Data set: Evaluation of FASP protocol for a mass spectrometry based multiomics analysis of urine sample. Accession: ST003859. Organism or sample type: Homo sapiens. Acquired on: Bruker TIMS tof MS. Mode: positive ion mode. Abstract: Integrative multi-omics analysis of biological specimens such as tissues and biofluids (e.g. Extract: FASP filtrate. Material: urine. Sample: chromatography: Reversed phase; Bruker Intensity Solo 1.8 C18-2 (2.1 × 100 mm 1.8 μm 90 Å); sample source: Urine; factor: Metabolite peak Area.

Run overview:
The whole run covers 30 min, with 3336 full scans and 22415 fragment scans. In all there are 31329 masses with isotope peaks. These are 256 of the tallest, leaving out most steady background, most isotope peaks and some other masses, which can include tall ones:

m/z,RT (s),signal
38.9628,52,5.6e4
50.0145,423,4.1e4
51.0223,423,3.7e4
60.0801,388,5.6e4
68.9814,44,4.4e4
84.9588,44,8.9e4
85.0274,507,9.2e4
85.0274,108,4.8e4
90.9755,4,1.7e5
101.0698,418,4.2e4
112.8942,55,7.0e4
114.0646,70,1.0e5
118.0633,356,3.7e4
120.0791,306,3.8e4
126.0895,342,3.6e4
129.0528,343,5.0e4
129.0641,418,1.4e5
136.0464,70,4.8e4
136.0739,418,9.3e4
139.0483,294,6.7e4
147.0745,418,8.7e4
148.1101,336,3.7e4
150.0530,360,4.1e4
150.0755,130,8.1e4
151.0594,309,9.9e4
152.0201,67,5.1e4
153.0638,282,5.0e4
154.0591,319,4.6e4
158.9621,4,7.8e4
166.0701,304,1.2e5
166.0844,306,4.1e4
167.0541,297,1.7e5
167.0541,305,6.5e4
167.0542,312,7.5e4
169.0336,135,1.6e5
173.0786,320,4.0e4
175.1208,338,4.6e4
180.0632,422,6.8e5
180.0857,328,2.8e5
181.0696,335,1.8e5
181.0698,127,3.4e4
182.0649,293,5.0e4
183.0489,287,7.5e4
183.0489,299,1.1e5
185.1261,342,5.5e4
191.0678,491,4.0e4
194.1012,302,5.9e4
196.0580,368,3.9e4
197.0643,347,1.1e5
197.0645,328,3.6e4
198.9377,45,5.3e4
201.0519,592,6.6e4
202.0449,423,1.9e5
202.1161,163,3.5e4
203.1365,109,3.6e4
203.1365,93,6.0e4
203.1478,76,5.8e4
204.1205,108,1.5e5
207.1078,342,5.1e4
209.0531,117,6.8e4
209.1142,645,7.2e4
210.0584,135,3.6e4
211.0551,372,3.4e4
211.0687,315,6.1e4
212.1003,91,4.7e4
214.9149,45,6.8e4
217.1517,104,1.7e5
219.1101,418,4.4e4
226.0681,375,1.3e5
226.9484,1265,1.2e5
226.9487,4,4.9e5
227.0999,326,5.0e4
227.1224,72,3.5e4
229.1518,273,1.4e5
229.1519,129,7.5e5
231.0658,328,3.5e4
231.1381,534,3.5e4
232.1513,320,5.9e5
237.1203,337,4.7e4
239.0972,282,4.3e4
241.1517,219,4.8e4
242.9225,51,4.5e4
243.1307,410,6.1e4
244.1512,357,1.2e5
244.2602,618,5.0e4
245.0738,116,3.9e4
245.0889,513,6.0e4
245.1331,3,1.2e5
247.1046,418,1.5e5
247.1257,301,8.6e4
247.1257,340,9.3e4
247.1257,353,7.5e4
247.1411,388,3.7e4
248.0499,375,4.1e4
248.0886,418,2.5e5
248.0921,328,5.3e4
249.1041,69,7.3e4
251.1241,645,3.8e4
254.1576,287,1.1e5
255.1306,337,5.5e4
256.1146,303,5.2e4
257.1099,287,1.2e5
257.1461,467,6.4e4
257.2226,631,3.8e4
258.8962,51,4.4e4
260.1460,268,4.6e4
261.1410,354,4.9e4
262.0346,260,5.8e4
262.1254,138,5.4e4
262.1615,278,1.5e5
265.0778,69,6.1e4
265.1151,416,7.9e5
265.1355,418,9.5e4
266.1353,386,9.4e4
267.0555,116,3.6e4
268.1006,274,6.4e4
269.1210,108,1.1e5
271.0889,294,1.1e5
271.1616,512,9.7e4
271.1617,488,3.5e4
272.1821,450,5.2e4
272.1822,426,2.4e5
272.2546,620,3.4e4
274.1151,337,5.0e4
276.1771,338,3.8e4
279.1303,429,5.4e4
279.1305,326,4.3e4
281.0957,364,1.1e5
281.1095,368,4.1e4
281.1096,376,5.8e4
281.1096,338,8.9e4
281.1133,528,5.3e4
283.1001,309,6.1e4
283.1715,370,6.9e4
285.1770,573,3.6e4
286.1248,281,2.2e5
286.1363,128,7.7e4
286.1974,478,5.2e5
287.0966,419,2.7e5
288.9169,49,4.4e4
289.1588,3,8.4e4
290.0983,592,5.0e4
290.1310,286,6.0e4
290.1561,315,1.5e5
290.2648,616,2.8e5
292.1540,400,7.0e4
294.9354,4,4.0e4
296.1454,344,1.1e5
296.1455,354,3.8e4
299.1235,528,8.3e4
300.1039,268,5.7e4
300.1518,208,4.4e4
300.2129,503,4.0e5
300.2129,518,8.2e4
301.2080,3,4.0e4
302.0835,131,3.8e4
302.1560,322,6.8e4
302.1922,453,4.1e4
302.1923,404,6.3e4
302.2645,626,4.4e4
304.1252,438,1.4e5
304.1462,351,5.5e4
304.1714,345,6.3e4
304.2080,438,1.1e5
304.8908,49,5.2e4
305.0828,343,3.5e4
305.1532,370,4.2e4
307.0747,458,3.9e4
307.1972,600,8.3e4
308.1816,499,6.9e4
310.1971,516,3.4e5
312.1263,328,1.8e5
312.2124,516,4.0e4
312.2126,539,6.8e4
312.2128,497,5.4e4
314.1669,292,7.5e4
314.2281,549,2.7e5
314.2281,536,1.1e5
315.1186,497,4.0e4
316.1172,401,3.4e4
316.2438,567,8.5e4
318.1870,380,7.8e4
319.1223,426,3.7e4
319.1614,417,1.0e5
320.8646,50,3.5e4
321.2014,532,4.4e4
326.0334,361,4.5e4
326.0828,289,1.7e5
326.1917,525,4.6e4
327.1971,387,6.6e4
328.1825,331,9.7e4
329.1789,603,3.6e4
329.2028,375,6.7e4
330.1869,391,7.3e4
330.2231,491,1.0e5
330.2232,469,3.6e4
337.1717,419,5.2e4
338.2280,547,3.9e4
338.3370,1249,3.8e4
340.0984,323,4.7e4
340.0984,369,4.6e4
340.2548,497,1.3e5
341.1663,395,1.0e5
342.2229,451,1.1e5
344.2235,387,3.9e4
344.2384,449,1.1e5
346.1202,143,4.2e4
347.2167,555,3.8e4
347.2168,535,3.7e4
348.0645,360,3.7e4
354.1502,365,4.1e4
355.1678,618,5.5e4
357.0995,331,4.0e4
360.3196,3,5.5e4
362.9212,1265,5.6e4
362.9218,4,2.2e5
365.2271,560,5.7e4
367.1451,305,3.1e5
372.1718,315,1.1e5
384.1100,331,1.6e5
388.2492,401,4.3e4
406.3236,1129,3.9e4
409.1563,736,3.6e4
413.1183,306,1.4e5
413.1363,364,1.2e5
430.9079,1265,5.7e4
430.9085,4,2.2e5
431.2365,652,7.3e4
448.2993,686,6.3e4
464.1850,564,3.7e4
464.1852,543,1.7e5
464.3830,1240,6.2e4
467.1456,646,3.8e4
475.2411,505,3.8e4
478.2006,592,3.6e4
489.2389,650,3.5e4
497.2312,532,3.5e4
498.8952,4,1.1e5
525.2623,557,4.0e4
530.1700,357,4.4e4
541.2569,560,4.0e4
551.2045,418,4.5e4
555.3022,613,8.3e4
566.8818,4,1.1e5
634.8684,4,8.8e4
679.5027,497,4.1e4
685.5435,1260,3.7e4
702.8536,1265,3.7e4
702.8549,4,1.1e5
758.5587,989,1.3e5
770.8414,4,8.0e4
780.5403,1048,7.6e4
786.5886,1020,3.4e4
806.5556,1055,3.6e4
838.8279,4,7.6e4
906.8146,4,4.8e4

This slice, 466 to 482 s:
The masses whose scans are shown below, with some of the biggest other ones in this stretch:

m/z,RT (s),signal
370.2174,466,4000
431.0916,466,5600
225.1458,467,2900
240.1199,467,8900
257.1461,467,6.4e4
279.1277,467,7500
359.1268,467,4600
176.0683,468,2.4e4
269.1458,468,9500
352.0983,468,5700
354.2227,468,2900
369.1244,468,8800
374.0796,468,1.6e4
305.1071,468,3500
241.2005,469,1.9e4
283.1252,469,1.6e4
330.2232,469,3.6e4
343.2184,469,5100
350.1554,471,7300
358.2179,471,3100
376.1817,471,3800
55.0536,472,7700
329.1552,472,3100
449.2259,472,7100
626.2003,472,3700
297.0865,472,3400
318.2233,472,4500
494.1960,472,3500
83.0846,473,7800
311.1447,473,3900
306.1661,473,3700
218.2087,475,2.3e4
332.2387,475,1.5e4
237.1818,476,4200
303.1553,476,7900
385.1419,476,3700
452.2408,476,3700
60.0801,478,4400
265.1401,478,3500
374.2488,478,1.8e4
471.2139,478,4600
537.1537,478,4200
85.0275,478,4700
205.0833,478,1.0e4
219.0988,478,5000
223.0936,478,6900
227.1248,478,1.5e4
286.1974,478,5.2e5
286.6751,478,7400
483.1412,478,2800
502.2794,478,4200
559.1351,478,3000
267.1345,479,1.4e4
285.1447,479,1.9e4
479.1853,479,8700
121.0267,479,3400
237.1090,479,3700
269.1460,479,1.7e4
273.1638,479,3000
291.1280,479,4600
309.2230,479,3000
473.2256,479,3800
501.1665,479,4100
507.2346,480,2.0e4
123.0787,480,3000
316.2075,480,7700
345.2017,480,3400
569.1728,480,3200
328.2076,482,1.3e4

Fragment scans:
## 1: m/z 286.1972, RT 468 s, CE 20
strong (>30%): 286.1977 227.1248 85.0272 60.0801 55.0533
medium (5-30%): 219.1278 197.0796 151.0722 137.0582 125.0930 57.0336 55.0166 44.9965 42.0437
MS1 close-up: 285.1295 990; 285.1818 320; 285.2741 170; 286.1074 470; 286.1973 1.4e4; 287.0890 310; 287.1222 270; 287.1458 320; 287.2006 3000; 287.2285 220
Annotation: Composition C13H29NNaO4+; not identified further. Another ion of the same compound would help confirm this. Confidence 0.91.
Peak assignments:
44.9965: CHO2+
55.0533: C4H7+
57.0336: C3H5O+
60.0801: C3H10N+
125.0930: C6H14NaO+
227.1248: C10H20NaO4+ (loss of C3H9N)
286.1977: C13H29NNaO4+ (precursor)

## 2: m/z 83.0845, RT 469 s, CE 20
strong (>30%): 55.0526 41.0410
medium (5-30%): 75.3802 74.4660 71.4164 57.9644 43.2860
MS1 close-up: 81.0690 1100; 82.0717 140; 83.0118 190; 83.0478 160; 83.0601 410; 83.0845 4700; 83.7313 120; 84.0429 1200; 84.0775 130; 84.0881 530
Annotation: Composition C6H11+; not identified further. This scan alone may not settle the call. Confidence 0.93.
Peak assignments:
55.0526: C4H7+ (loss of C2H4)

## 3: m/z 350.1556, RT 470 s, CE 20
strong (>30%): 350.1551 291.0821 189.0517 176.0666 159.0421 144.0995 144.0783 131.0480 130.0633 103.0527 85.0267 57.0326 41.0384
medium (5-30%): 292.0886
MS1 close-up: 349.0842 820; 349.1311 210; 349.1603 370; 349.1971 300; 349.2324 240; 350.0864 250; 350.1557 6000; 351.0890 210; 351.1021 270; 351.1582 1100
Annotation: Tentative composition C18H24NO6+. This scan alone may not settle the call. Confidence 0.70.
Peak assignments:
41.0384: C3H5+
57.0326: C3H5O+
85.0267: C4H5O2+
103.0527: C8H7+
130.0633: C9H8N+
131.0480: C9H7O+
144.0783: C10H10N+
144.0995: C7H14NO2+
159.0421: C10H7O2+
189.0517: C11H9O3+
291.0821: C15H15O6+ (loss of C3H9N)
350.1551: C18H24NO6+ (precursor)

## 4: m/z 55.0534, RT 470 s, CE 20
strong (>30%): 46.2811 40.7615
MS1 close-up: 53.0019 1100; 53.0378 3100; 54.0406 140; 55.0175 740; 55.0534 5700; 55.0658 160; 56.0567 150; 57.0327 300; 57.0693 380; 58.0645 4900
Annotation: Comes out with scan 2, whose fragments include this mass, so it may be a piece broken off in the ion source. Going by this scan only: Tentative composition C4H7+. Possibly formed in the source. Much of the strong signal is not assigned to this ion.

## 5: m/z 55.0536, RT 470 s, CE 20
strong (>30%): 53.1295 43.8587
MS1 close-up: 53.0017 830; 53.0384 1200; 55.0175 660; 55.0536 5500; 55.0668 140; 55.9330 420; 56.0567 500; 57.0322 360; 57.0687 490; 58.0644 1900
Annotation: Appears at about the same time as scan 2, which has this ion among its fragments, so it may be a piece formed before the scan. From this scan alone: Tentative composition C4H7+. Possibly formed in the source.

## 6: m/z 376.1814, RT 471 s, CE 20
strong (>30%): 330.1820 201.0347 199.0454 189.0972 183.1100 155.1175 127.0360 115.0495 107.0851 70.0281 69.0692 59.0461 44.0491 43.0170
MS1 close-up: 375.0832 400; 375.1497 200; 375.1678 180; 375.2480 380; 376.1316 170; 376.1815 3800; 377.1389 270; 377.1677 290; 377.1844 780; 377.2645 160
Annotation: Tentative composition C19H26N3O5+. This scan alone may not settle the call. Confidence 0.77.
Peak assignments:
43.0170: C2H3O+
44.0491: C2H6N+
69.0692: C5H9+
70.0281: C3H4NO+
107.0851: C8H11+
115.0495: C4H7N2O2+
155.1175: C8H15N2O+
183.1100: C9H15N2O2+
330.1820: C18H24N3O3+ (loss of CH2O2)

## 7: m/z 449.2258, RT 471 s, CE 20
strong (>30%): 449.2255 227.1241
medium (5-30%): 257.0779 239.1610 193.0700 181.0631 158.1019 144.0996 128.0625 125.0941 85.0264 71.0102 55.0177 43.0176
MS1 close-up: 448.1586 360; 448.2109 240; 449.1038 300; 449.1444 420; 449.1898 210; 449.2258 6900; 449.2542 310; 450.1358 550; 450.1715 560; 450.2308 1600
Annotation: Small ions: 55.0177 C3H3O+, 43.0176 C2H3O+. No formula scored well. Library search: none.

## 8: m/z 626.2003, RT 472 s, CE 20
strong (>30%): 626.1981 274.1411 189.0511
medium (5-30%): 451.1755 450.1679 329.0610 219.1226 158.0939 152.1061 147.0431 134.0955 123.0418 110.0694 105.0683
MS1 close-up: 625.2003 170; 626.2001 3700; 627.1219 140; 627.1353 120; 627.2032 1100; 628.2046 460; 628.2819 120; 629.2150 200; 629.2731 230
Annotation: Tentative composition C28H36NO15+. This scan alone may not settle the call. Confidence 0.77.
Peak assignments:
105.0683: C8H9+
123.0418: C7H7O2+
134.0955: C9H12N+
147.0431: C9H7O2+
152.1061: C9H14NO+
158.0939: C11H12N+
219.1226: C10H19O5+
274.1411: C16H20NO3+
626.1981: C28H36NO15+ (precursor)

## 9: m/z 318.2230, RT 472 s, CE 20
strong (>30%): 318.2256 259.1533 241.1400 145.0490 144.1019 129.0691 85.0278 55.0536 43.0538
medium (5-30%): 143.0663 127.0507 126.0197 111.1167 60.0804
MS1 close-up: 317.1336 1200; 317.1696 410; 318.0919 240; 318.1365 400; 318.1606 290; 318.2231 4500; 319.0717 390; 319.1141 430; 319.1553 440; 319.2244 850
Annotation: Small ions: 111.1167 C8H15+, 60.0804 C3H10N+, 55.0536 C4H7+, 43.0538 C3H7+. Ranked ion formulas (unconfirmed): C16H32NO5+ 0.16. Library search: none.

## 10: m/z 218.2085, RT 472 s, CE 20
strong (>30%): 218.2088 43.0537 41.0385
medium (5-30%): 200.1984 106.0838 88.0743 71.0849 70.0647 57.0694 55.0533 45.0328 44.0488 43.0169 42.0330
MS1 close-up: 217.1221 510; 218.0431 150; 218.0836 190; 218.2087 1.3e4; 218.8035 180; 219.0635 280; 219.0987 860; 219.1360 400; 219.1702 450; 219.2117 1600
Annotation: Ion C12H28NO2+, likely [M+H]+ of C12H27NO2; structure open. Confidence 0.90. Likely class: Organonitrogen compounds.
Peak assignments:
41.0385: C3H5+
42.0330: C2H4N+
43.0169: C2H3O+
43.0537: C3H7+
44.0488: C2H6N+
45.0328: C2H5O+
55.0533: C4H7+
57.0694: C4H9+
70.0647: C4H8N+
71.0849: C5H11+
88.0743: C4H10NO+
106.0838: C4H12NO2+
200.1984: C12H26NO+ (loss of H2O)
218.2088: C12H28NO2+ (precursor)

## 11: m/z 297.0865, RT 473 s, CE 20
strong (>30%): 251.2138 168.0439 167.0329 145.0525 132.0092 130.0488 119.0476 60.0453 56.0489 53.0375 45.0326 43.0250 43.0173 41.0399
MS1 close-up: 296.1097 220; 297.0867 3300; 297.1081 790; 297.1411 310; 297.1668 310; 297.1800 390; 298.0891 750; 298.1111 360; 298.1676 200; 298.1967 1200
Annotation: Neutral losses: C5H7NO3 to 168.0439. Small ions: 60.0453 C2H6NO+, 56.0489 C3H6N+, 45.0326 C2H5O+, 43.0173 C2H3O+, 41.0399 C3H5+. Ranked ion formulas (unconfirmed): C16H13N2O4+ 0.15. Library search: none.

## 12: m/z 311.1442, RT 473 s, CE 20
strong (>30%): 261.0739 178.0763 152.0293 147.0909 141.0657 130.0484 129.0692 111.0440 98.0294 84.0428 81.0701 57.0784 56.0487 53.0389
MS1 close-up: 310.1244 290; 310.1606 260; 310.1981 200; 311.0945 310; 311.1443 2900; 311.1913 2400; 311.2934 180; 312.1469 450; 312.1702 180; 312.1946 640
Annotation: Tentative composition C16H23O6+. This scan alone may not settle the call. The spectrum may be mixed.

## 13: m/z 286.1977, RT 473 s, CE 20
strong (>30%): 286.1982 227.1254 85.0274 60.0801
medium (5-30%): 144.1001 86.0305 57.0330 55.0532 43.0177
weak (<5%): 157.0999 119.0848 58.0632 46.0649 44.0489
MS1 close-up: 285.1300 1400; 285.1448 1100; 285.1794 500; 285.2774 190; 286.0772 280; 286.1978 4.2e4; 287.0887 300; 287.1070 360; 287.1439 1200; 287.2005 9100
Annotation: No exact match. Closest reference: CAR 4:0 ([M]+ 232.1543), shifted by +54.0470 (+C4H6). Ion formula C15H28NO4+. The formula is firmer than the structure.
Peak assignments:
44.0489: C2H6N+
57.0330: C3H5O+
58.0632: C3H8N+
60.0801: C3H10N+
85.0274: C4H5O2+
144.1001: C7H14NO2+
227.1254: C12H19O4+ (loss of C3H9N)
286.1982: C15H28NO4+ (precursor)

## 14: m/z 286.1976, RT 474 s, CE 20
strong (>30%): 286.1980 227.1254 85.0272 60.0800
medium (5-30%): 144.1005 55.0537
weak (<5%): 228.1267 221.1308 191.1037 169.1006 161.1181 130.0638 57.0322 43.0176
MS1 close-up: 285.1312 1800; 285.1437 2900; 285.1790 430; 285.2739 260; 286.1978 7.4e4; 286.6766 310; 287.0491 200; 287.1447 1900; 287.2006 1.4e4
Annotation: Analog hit: CAR 4:0 | [M+H]+ | delta +54.0470 | +C4H6. Likely C15H27NO4, observed as [M+H]+. The formula is firmer than the structure.
Peak assignments:
60.0800: C3H10N+
85.0272: C4H5O2+
144.1005: C7H14NO2+
227.1254: C12H19O4+ (loss of C3H9N)
286.1980: C15H28NO4+ (precursor)

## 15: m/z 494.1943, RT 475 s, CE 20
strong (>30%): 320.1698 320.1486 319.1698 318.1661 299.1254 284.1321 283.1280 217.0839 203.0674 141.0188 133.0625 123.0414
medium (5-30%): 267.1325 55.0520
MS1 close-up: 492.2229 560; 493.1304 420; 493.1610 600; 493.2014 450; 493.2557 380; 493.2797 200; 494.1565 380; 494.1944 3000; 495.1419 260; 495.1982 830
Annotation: Neutral losses: C6H8O6 to 318.1661. Ranked ion formulas (unconfirmed): C22H33NNaO10+ 0.08. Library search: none.

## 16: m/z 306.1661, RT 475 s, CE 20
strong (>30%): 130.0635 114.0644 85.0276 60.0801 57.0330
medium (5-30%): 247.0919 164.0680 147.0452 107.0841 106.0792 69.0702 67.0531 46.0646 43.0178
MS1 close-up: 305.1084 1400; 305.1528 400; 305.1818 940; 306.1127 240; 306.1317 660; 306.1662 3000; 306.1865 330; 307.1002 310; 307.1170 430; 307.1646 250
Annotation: Tentative composition C17H24NO4+. This scan alone may not settle the call. Confidence 0.76.
Peak assignments:
43.0178: C2H3O+
46.0646: C2H8N+
57.0330: C3H5O+
60.0801: C3H10N+
67.0531: C5H7+
69.0702: C5H9+
85.0276: C4H5O2+
107.0841: C8H11+
130.0635: C9H8N+
164.0680: C9H10NO2+

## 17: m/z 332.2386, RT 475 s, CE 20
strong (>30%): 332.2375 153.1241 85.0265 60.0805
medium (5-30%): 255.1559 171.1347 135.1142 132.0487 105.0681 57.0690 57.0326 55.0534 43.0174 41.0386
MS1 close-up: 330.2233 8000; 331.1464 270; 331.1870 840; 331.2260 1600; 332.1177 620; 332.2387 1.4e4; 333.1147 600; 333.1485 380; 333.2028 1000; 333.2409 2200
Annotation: Ion C17H34NO5+, likely [M+H]+ of C17H33NO5; structure open. Confidence 0.80. Likely class: Fatty Acyls.
Peak assignments:
41.0386: C3H5+
43.0174: C2H3O+
55.0534: C4H7+
57.0326: C3H5O+
57.0690: C4H9+
60.0805: C3H10N+
85.0265: C4H5O2+
105.0681: C8H9+
135.1142: C10H15+
255.1559: C14H23O4+
332.2375: C17H34NO5+ (precursor)

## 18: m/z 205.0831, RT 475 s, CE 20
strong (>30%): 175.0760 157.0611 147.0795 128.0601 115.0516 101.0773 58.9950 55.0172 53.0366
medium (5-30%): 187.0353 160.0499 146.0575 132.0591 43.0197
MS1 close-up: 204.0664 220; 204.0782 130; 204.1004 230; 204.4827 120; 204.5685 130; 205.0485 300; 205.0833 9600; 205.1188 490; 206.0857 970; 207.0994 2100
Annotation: Tentative composition C12H13O3+. This scan alone may not settle the call. Much of the strong signal is not assigned to this ion.

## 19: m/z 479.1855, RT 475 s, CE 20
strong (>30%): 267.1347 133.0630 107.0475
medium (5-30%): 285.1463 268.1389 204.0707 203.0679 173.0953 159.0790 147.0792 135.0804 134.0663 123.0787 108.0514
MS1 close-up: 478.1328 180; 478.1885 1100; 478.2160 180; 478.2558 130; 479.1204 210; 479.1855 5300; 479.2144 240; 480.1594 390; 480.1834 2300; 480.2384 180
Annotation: Ion C24H31O10+, likely [M+H]+ of C24H30O10; structure open. Confidence 0.91.
Peak assignments:
107.0475: C7H7O+
123.0787: C8H11O+
133.0630: C9H9O+
135.0804: C9H11O+
147.0792: C10H11O+
159.0790: C11H11O+
173.0953: C12H13O+
203.0679: C12H11O3+
267.1347: C18H19O2+
285.1463: C18H21O3+
Structure candidates for C24H30O10 [M+H]+, most likely first:
Enterodiol glucuronide, O=C(O)C1OC(Oc2cccc(CC(CO)C(CO)Cc3cccc(O)c3)c2)C(O)C(O)C1O 11%
something else 89%

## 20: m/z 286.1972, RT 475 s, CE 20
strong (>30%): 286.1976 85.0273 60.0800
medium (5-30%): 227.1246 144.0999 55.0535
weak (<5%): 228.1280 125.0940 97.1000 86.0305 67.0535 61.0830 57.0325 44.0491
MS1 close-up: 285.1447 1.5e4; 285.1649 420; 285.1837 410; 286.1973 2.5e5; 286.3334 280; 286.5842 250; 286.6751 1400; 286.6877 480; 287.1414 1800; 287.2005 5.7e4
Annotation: Composition C15H28NO4+; not identified further. Confidence 1.00.
Peak assignments:
55.0535: C4H7+
57.0325: C3H5O+
60.0800: C3H10N+
85.0273: C4H5O2+
144.0999: C7H14NO2+
227.1246: C12H19O4+ (loss of C3H9N)
286.1976: C15H28NO4+ (precursor)

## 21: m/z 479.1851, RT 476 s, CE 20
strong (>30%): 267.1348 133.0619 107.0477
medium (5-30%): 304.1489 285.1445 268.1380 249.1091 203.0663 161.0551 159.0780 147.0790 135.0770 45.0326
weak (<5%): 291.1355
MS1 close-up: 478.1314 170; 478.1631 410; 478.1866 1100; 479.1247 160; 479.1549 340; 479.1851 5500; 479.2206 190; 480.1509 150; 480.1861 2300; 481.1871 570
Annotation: Ion C24H31O10+, likely [M+H]+ of C24H30O10; structure open. Confidence 0.92.
Peak assignments:
45.0326: C2H5O+
107.0477: C7H7O+
147.0790: C10H11O+
159.0780: C11H11O+
249.1091: C14H17O4+
267.1348: C18H19O2+
285.1445: C18H21O3+
Structure candidates for C24H30O10 [M+H]+, most likely first:
Enterodiol glucuronide, O=C(O)C1OC(Oc2cccc(CC(CO)C(CO)Cc3cccc(O)c3)c2)C(O)C(O)C1O 11%
something else 89%

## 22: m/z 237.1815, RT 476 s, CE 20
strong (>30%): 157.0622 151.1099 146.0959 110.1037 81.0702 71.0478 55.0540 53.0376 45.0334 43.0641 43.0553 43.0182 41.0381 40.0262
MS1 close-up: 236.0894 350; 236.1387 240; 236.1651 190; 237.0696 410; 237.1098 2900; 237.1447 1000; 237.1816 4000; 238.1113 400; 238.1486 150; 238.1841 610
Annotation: Composition C15H25O2+; not identified further. This scan alone may not settle the call. Confidence 0.97. The spectrum may be mixed.
Peak assignments:
41.0381: C3H5+
43.0182: C2H3O+
43.0553: C3H7+
45.0334: C2H5O+
53.0376: C4H5+
55.0540: C4H7+
71.0478: C4H7O+
81.0702: C6H9+
151.1099: C10H15O+ (loss of C5H10O)

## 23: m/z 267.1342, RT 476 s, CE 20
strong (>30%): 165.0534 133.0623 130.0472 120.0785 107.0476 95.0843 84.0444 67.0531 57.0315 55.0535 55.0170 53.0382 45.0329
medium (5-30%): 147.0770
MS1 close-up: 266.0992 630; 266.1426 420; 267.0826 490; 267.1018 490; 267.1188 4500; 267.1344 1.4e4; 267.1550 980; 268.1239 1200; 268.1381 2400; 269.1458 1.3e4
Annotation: Elutes with scan 19, which has this ion among its fragments, so it may be a piece broken off in the ion source. From this scan alone: Small ions: 57.0315 C3H5O+, 55.0535 C4H7+, 55.0170 C3H3O+, 45.0329 C2H5O+. Ranked ion formulas (unconfirmed): C13H19N2O4+ 0.11. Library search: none.

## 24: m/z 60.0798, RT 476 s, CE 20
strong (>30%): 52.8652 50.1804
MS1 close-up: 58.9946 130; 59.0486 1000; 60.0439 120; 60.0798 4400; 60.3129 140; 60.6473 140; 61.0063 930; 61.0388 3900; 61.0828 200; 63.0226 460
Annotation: Composition C3H10N+; not identified further. Possibly formed in the source. Much of the strong signal is not assigned to this ion.

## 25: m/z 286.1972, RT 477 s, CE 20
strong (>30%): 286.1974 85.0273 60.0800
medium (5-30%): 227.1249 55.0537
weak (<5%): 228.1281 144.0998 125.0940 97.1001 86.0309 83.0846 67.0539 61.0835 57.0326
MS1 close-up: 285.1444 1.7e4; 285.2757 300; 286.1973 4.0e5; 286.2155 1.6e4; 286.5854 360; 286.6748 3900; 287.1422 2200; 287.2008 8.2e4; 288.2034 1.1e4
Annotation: Composition C15H28NO4+; not identified further. Confidence 1.00.
Peak assignments:
55.0537: C4H7+
60.0800: C3H10N+
85.0273: C4H5O2+
227.1249: C12H19O4+ (loss of C3H9N)
286.1974: C15H28NO4+ (precursor)

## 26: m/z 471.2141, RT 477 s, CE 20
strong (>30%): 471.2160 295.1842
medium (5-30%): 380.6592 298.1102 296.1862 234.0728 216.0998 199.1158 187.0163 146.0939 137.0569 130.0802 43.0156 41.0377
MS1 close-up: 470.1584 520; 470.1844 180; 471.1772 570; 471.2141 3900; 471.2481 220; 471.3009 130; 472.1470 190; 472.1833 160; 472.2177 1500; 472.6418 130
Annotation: Neutral losses: C6H8O6 to 295.1842. Small ions: 41.0377 C3H5+. No formula scored well. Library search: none.

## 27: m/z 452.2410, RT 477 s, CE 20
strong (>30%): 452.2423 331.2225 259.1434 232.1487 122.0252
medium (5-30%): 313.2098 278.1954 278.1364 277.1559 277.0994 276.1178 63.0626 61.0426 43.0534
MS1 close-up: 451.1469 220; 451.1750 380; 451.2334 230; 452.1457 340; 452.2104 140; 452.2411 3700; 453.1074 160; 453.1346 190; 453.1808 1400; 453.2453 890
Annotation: Small ions: 43.0534 C3H7+. No formula scored well. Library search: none.

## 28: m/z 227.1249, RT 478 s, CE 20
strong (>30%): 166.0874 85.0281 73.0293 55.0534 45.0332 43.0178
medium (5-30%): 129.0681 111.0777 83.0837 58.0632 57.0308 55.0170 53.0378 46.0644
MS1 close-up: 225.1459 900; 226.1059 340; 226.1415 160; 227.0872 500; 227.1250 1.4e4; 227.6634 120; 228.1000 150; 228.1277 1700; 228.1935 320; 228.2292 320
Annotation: Elutes with scan 14, which has this ion among its fragments, so it may be a piece formed before the scan. From this scan alone: Tentative composition C12H19O4+. Possibly formed in the source. Confidence 0.84.
Peak assignments:
43.0178: C2H3O+
45.0332: C2H5O+
53.0378: C4H5+
55.0170: C3H3O+
55.0534: C4H7+
73.0293: C3H5O2+
83.0837: C6H11+
85.0281: C4H5O2+
129.0681: C10H9+

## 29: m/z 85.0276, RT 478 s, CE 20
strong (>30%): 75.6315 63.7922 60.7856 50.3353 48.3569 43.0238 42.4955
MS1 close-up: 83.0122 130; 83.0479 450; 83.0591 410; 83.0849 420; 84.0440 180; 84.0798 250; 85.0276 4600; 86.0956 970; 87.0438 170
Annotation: Composition C4H5O2+; not identified further. Possibly formed in the source. Much of the strong signal is not assigned to this ion.

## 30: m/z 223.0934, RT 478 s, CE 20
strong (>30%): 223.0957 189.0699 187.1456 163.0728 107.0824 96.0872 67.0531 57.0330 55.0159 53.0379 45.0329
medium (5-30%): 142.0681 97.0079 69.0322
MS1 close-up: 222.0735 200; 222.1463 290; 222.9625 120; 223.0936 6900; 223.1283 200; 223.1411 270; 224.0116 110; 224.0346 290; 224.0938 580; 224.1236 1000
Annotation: Composition C12H15O4+; not identified further. This scan alone may not settle the call. Confidence 0.97.
Peak assignments:
45.0329: C2H5O+
53.0379: C4H5+
55.0159: C3H3O+
57.0330: C3H5O+
67.0531: C5H7+
69.0322: C4H5O+
163.0728: C10H11O2+ (loss of C2H4O2)
223.0957: C12H15O4+ (precursor)

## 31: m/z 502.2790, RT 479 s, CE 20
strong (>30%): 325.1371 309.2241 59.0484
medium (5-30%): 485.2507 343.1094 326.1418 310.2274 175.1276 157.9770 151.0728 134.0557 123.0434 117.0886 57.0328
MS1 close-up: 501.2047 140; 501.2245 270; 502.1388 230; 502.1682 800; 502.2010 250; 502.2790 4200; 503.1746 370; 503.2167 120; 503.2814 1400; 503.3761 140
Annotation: Neutral losses: NH3 to 485.2507. Small ions: 59.0484 C3H7O+, 57.0328 C3H5O+. No formula scored well. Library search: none.

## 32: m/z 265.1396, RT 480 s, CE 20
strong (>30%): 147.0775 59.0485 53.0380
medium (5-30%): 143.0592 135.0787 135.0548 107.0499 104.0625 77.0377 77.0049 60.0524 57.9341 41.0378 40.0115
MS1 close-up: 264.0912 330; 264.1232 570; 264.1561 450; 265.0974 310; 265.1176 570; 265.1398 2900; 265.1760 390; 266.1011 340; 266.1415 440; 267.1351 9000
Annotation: Composition C15H21O4+; not identified further. This scan alone may not settle the call. Confidence 0.95.
Peak assignments:
41.0378: C3H5+
53.0380: C4H5+
59.0485: C3H7O+
77.0377: C6H5+
107.0499: C7H7O+
135.0787: C9H11O+

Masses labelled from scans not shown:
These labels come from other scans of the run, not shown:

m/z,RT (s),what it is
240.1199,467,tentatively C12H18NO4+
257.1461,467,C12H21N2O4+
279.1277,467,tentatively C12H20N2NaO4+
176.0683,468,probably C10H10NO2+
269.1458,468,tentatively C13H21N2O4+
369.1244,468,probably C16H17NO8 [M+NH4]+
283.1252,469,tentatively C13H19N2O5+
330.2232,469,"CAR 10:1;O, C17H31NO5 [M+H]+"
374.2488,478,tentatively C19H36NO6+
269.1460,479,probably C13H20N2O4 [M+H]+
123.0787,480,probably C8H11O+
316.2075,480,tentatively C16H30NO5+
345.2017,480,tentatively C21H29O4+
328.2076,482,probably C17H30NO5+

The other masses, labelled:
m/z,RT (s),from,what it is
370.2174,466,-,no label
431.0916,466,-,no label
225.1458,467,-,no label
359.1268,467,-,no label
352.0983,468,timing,probably [M+H]+ of the molecule that gives 369.1244 (C16H17NO8)
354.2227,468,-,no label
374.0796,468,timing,probably [M+Na]+ of the molecule that gives 369.1244 (C16H17NO8)
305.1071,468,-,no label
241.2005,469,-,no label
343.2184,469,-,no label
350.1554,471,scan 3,tentatively C18H24NO6+
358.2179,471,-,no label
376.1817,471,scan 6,tentatively C19H26N3O5+
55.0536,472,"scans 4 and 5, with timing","C4H7+, probably an in-source fragment of the molecule that gives 83.0846 (C6H11+)"
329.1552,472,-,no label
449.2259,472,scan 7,no label
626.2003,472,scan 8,tentatively C28H36NO15+
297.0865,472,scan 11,no label
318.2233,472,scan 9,no label
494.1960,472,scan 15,no label
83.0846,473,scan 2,probably C6H11+
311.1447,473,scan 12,tentatively C16H23O6+ (the spectrum may be mixed)
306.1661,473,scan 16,tentatively C17H24NO4+
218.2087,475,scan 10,probably C12H27NO2 [M+H]+
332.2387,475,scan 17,probably C17H33NO5 [M+H]+
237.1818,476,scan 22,probably C15H25O2+ (the spectrum may be mixed)
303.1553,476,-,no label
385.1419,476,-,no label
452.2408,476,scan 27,no label
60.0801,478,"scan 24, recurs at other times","probably C3H10N+ (the spectrum may be mixed) (perhaps background, or a peak's tail)"
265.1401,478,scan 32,probably C15H21O4+
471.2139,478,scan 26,no label
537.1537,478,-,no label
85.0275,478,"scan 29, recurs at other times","probably C4H5O2+ (the spectrum may be mixed) (perhaps background, or a peak's tail)"
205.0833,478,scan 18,tentatively C12H13O3+ (the spectrum may be mixed)
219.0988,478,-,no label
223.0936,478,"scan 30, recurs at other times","probably C12H15O4+ (perhaps background, or a peak's tail)"
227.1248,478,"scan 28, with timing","C12H19O4+, probably an in-source fragment of the molecule that gives 286.1974 (C15H27NO4)"
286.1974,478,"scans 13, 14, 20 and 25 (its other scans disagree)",probably C15H27NO4 [M+H]+
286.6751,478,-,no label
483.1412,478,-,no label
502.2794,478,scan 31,no label
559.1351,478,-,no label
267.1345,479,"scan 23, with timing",probably an in-source fragment of the molecule that gives 479.1853 (C24H30O10)
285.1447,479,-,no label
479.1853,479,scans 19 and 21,probably C24H30O10 [M+H]+
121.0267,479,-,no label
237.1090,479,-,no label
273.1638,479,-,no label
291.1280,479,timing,probably [M+Na]+ of the molecule that gives 269.1460 (C13H20N2O4)
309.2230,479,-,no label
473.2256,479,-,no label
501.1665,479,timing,probably [M+Na]+ of the molecule that gives 479.1853 (C24H30O10)
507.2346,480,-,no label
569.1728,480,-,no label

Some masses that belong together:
- At 468 s, 3 masses probably come from one molecule, C16H17NO8: 369.1244 [M+NH4]+, 352.0983 [M+H]+ and 374.0796 [M+Na]+.
- At 478 s, 2 masses probably come from one molecule, C15H27NO4: 286.1974 [M+H]+ and 227.1248 fragment.
- At 479 s, 3 masses probably come from one molecule, C24H30O10: 479.1853 [M+H]+, 501.1665 [M+Na]+ and 267.1345 fragment.
- At 479 s, 2 masses probably come from one molecule, C13H20N2O4: 269.1460 [M+H]+ and 291.1280 [M+Na]+.